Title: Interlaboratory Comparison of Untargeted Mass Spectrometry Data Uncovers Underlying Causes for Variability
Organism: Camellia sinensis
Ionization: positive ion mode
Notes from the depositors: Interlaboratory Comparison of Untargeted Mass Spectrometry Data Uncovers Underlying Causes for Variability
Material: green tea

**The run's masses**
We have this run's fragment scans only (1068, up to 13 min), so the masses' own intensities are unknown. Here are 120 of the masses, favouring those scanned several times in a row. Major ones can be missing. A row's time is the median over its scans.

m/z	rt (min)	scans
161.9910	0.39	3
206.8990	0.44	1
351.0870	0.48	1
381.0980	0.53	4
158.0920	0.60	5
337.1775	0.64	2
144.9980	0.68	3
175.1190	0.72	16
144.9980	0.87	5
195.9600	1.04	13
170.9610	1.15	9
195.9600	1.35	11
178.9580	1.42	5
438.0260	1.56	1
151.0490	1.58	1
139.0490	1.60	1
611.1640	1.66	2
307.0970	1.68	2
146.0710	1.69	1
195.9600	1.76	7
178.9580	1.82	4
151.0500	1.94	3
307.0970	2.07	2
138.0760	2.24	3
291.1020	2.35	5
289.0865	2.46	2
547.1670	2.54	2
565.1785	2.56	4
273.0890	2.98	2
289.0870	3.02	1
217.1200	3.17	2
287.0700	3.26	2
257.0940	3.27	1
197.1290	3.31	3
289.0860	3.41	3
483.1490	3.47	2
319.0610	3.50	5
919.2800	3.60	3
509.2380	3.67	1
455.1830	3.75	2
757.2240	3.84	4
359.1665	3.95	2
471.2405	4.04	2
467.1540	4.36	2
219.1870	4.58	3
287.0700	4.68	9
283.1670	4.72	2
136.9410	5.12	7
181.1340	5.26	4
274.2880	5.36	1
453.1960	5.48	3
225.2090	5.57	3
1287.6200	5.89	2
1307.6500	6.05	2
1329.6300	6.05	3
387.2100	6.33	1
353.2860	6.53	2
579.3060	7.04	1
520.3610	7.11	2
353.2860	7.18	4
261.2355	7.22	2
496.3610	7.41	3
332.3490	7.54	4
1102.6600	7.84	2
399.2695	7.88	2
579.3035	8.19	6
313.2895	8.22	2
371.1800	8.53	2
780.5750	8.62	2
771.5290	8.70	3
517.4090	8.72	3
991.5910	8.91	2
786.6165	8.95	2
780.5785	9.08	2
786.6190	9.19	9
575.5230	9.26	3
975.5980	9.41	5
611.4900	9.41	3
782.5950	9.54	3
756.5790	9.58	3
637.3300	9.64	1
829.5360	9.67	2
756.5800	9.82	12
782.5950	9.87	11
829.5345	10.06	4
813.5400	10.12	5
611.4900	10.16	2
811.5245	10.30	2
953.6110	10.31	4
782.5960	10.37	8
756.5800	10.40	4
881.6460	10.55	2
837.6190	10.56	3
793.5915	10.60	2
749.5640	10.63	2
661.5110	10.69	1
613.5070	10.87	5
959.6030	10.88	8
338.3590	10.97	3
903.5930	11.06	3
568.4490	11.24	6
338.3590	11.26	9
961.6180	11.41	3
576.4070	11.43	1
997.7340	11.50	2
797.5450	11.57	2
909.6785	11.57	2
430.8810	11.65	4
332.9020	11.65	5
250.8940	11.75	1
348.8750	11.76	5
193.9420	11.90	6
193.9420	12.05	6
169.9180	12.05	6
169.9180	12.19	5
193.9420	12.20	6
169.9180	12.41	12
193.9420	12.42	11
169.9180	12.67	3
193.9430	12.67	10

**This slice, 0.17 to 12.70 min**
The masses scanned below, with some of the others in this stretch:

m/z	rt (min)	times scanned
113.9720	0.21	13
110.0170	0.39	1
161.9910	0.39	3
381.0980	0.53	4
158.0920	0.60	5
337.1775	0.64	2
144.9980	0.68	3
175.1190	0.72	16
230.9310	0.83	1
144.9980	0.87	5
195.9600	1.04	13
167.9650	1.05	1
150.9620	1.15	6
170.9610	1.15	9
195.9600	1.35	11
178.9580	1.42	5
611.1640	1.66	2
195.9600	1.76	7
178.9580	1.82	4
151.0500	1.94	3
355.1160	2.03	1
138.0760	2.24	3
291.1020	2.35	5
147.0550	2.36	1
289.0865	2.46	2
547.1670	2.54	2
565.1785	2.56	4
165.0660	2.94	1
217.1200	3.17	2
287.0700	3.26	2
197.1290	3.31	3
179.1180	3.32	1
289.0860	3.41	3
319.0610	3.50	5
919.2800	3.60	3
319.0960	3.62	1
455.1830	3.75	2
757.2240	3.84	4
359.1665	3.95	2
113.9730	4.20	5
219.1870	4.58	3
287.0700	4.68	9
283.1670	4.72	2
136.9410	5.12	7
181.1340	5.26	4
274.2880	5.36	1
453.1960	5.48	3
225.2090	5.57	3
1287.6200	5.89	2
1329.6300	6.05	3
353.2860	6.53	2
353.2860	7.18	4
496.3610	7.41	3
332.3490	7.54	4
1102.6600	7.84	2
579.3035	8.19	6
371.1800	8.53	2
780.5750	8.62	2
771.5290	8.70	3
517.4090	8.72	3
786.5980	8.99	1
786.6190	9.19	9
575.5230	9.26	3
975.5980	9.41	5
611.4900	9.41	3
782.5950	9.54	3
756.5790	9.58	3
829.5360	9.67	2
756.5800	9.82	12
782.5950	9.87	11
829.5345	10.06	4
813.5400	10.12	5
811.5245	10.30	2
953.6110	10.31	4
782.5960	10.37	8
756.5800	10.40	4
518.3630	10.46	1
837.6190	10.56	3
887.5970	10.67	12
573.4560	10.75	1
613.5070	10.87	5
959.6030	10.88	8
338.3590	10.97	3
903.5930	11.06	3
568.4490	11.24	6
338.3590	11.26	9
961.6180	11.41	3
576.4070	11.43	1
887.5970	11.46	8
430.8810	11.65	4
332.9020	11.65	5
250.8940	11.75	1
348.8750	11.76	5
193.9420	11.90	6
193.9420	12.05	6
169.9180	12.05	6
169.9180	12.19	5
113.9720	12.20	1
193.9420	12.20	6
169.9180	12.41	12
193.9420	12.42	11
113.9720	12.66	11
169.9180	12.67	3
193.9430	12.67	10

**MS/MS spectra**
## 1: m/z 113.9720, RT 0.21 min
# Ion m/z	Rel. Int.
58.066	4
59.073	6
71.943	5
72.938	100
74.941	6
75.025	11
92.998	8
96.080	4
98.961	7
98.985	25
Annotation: Reads as inorganic or metal-containing ion.

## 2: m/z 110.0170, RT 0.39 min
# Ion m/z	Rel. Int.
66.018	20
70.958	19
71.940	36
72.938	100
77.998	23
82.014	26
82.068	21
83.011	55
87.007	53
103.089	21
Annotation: Reads as inorganic or metal-containing ion. A better scan would help confirm this.

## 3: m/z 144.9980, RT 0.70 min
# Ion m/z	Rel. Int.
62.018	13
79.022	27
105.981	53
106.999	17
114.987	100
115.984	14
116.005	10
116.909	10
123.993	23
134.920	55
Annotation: Reads as inorganic or metal-containing ion.

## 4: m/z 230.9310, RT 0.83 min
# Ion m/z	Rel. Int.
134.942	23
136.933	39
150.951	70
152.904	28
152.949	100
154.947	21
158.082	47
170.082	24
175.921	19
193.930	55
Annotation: Reads as inorganic or metal-containing ion.

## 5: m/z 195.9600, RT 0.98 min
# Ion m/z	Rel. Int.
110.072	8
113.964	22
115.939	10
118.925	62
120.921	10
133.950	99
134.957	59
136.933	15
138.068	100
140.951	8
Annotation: Reads as inorganic or metal-containing ion.

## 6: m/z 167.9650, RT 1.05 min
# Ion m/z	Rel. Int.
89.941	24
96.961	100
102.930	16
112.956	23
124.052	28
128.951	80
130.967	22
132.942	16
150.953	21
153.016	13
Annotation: Reads as inorganic or metal-containing ion.

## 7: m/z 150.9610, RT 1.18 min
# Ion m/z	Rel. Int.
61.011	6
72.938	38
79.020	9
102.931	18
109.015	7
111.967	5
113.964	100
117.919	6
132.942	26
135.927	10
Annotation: Reads as inorganic or metal-containing ion.

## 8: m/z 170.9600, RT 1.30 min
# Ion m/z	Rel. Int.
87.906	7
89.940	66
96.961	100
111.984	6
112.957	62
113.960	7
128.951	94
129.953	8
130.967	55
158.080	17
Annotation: Reads as inorganic or metal-containing ion.

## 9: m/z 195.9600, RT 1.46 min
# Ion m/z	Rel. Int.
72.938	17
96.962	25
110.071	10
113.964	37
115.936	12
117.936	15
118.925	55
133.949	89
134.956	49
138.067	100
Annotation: Reads as inorganic or metal-containing ion.

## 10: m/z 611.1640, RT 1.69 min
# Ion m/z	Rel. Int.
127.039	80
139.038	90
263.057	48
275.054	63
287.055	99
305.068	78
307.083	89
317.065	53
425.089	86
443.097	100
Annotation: Ion formula probably C27H31O16+. A better scan would help confirm this.

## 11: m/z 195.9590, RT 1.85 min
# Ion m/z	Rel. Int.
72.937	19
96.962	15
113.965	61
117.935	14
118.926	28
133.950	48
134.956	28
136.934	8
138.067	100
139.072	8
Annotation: Reads as inorganic or metal-containing ion.

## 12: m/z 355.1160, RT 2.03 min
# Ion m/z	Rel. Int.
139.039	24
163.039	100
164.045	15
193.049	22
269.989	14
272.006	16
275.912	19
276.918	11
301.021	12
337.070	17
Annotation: C20H19O6+; most likely C20H18O6 as [M+H]+. No structure assigned. A better scan would help confirm this.

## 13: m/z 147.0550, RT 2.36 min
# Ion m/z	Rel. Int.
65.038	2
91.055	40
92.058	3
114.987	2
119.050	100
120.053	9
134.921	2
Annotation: Ion formula C8H7N2O+; adduct and structure open.

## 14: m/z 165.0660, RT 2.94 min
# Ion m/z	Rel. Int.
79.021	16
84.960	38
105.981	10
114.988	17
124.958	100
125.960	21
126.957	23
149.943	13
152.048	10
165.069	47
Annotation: Reads as inorganic or metal-containing ion.

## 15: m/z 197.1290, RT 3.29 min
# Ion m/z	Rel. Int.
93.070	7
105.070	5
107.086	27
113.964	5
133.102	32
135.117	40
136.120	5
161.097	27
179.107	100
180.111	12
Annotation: Ion formula probably C10H17N2O2+.

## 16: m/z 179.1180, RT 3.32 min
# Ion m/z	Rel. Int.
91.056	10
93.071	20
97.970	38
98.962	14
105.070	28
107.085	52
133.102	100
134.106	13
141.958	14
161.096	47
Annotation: Ion formula C10H15N2O+; adduct and structure open.

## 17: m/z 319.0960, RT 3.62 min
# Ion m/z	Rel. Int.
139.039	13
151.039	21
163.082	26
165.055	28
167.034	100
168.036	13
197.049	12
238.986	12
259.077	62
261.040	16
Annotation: Ion formula probably C20H15O4+. A better scan would help confirm this.

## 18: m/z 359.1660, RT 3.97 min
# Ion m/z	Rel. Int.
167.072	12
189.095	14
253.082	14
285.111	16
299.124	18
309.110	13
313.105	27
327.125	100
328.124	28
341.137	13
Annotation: Reads as metal adduct ion.

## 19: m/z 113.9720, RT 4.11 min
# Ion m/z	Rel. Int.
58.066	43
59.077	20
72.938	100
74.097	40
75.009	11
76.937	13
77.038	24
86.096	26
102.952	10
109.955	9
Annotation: Reads as inorganic or metal-containing ion. A better scan would help confirm this.

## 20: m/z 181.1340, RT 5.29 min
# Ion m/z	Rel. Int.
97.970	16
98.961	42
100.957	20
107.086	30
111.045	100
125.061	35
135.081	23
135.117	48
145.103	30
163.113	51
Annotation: Ion formula probably C10H17N2O+. This ion alone may not settle the call. Some main peaks are unassigned, so the spectrum may be mixed.

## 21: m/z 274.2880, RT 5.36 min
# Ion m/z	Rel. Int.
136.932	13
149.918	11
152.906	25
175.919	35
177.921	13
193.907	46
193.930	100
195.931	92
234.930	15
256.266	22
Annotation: Reads as inorganic or metal-containing ion.

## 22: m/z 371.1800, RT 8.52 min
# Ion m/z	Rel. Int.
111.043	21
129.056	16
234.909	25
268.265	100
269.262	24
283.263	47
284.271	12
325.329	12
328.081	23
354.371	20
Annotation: Reads as siloxane background ion. A better scan would help confirm this.

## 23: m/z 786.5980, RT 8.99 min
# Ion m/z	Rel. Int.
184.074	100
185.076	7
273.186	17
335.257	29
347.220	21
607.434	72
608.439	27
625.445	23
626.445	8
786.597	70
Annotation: C44H85NO8P+; most likely C44H85NO8P as [M]+. No structure assigned. Likely class: Glycerophospholipids.

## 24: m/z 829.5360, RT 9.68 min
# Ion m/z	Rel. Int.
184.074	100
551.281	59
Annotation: Reads as siloxane background ion. A better scan would help confirm this.

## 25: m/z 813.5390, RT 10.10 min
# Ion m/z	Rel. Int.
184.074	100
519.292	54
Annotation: Reads as siloxane background ion. A better scan would help confirm this.

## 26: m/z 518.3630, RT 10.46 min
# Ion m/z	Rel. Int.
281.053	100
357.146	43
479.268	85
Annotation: Reads as siloxane background ion. A better scan would help confirm this.

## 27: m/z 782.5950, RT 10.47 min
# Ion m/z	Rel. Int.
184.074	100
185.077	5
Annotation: Ion formula probably C43H86NNaO7P+. This ion alone may not settle the call.

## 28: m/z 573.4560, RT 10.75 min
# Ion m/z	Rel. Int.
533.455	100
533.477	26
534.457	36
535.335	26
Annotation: Reads as siloxane background ion. A better scan would help confirm this.

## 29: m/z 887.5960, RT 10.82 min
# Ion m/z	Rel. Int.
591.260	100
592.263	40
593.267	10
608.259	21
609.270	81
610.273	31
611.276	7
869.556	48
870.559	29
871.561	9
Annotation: Reads as siloxane background ion. A better scan would help confirm this.

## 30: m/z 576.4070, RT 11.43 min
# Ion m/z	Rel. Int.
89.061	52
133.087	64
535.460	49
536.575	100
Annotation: Reads as siloxane background ion. A better scan would help confirm this.

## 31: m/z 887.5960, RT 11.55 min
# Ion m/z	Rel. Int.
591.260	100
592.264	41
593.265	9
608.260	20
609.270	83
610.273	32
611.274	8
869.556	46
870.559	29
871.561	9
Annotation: Reads as siloxane background ion. A better scan would help confirm this.

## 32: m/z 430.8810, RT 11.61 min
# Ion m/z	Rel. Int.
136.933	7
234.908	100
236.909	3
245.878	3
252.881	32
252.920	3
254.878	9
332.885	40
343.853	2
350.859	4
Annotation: Reads as inorganic or metal-containing ion.

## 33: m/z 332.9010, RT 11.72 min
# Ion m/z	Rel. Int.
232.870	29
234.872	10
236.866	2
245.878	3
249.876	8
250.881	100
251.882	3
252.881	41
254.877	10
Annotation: Reads as inorganic or metal-containing ion.

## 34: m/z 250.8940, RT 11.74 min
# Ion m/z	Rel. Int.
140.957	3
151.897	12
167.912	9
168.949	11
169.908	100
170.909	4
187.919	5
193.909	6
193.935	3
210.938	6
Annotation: Reads as inorganic or metal-containing ion.

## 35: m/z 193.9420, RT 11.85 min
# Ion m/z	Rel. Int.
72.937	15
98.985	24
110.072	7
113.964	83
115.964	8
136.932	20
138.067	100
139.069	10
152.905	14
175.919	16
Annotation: Reads as inorganic or metal-containing ion.

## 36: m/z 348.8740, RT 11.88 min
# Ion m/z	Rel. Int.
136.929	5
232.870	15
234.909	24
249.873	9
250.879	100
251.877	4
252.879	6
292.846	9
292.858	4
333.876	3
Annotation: Reads as inorganic or metal-containing ion.

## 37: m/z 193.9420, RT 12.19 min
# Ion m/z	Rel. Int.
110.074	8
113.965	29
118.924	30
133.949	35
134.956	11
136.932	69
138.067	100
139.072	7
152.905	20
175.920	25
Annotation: Reads as inorganic or metal-containing ion.

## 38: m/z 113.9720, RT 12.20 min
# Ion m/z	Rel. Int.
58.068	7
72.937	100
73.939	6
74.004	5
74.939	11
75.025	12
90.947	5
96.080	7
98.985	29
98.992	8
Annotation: Reads as inorganic or metal-containing ion.

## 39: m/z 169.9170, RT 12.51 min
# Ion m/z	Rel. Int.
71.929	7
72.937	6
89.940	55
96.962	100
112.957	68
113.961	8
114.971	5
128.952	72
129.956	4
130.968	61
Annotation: Reads as inorganic or metal-containing ion.

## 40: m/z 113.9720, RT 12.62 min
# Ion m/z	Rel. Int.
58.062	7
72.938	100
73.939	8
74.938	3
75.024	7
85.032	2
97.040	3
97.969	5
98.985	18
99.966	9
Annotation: Reads as inorganic or metal-containing ion.

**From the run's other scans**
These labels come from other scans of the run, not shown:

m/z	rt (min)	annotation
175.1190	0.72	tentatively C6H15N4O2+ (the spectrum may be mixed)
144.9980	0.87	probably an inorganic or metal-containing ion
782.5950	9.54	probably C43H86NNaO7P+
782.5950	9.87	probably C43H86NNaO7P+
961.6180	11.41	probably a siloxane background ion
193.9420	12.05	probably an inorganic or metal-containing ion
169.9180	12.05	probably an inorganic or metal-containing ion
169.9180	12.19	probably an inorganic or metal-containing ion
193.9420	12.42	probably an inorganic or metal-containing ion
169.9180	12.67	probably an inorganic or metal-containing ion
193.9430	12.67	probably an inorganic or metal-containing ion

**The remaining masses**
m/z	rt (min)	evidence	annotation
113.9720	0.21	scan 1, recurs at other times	probably an inorganic or metal-containing ion (perhaps background, or a peak's tail)
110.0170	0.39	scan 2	probably an inorganic or metal-containing ion
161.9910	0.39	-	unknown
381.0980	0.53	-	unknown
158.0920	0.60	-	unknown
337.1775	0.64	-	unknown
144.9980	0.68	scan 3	probably an inorganic or metal-containing ion
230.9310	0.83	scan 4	probably an inorganic or metal-containing ion
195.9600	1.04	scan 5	probably an inorganic or metal-containing ion
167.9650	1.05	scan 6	probably an inorganic or metal-containing ion
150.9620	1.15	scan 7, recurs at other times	probably an inorganic or metal-containing ion (perhaps background, or a peak's tail)
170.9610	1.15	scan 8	probably an inorganic or metal-containing ion
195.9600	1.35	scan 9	probably an inorganic or metal-containing ion
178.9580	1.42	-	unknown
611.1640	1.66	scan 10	tentatively C27H31O16+
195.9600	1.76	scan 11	probably an inorganic or metal-containing ion
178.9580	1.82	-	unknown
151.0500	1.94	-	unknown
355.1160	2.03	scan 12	probably C20H18O6 [M+H]+
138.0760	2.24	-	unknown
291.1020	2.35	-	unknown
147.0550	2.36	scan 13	probably C8H7N2O+
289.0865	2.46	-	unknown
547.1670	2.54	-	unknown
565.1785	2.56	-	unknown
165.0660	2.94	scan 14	probably an inorganic or metal-containing ion
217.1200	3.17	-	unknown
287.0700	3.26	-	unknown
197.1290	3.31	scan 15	tentatively C10H17N2O2+
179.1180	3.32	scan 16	probably C10H15N2O+
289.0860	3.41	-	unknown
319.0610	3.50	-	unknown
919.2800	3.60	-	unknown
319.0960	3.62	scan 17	tentatively C20H15O4+
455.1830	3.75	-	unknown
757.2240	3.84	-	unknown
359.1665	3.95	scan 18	probably a metal adduct ion
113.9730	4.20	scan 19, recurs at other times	probably an inorganic or metal-containing ion (perhaps background, or a peak's tail)
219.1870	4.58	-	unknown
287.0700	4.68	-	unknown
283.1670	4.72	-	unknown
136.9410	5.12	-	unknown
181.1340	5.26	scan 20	tentatively C10H17N2O+ (the spectrum may be mixed)
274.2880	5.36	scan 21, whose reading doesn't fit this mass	unknown
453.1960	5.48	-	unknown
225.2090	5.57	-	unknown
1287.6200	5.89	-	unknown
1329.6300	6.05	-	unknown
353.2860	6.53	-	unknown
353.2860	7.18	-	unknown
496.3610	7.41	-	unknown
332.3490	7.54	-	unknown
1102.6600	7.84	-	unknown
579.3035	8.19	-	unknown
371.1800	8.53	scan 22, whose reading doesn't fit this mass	unknown
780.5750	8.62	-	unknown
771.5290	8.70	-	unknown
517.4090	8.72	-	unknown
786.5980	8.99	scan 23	probably C44H85NO8P [M]+
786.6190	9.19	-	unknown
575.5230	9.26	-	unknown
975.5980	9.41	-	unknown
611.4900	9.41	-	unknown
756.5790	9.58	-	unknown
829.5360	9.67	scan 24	probably a siloxane background ion
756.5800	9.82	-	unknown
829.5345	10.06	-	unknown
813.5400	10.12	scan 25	probably a siloxane background ion
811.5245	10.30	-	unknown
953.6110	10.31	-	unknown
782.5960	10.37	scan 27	tentatively C43H86NNaO7P+
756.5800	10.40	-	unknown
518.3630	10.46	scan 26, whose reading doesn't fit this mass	unknown
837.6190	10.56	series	likely an ethoxylated polymer, one of a series with steps of C2H4O
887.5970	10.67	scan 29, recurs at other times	probably a siloxane background ion (perhaps background, or a peak's tail)
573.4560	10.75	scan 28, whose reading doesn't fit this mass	likely an ethoxylated polymer, one of a series with steps of C2H4O
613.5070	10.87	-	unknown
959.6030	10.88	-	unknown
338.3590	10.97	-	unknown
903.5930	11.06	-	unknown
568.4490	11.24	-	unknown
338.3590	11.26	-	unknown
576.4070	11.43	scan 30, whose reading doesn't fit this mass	unknown
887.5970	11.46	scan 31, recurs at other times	probably a siloxane background ion (perhaps background, or a peak's tail)
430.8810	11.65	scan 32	probably an inorganic or metal-containing ion
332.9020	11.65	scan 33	probably an inorganic or metal-containing ion
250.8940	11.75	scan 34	probably an inorganic or metal-containing ion
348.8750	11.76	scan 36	probably an inorganic or metal-containing ion
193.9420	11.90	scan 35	probably an inorganic or metal-containing ion
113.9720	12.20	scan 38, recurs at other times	probably an inorganic or metal-containing ion (perhaps background, or a peak's tail)
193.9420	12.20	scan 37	probably an inorganic or metal-containing ion
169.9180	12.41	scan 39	probably an inorganic or metal-containing ion
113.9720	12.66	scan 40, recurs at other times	probably an inorganic or metal-containing ion (perhaps background, or a peak's tail)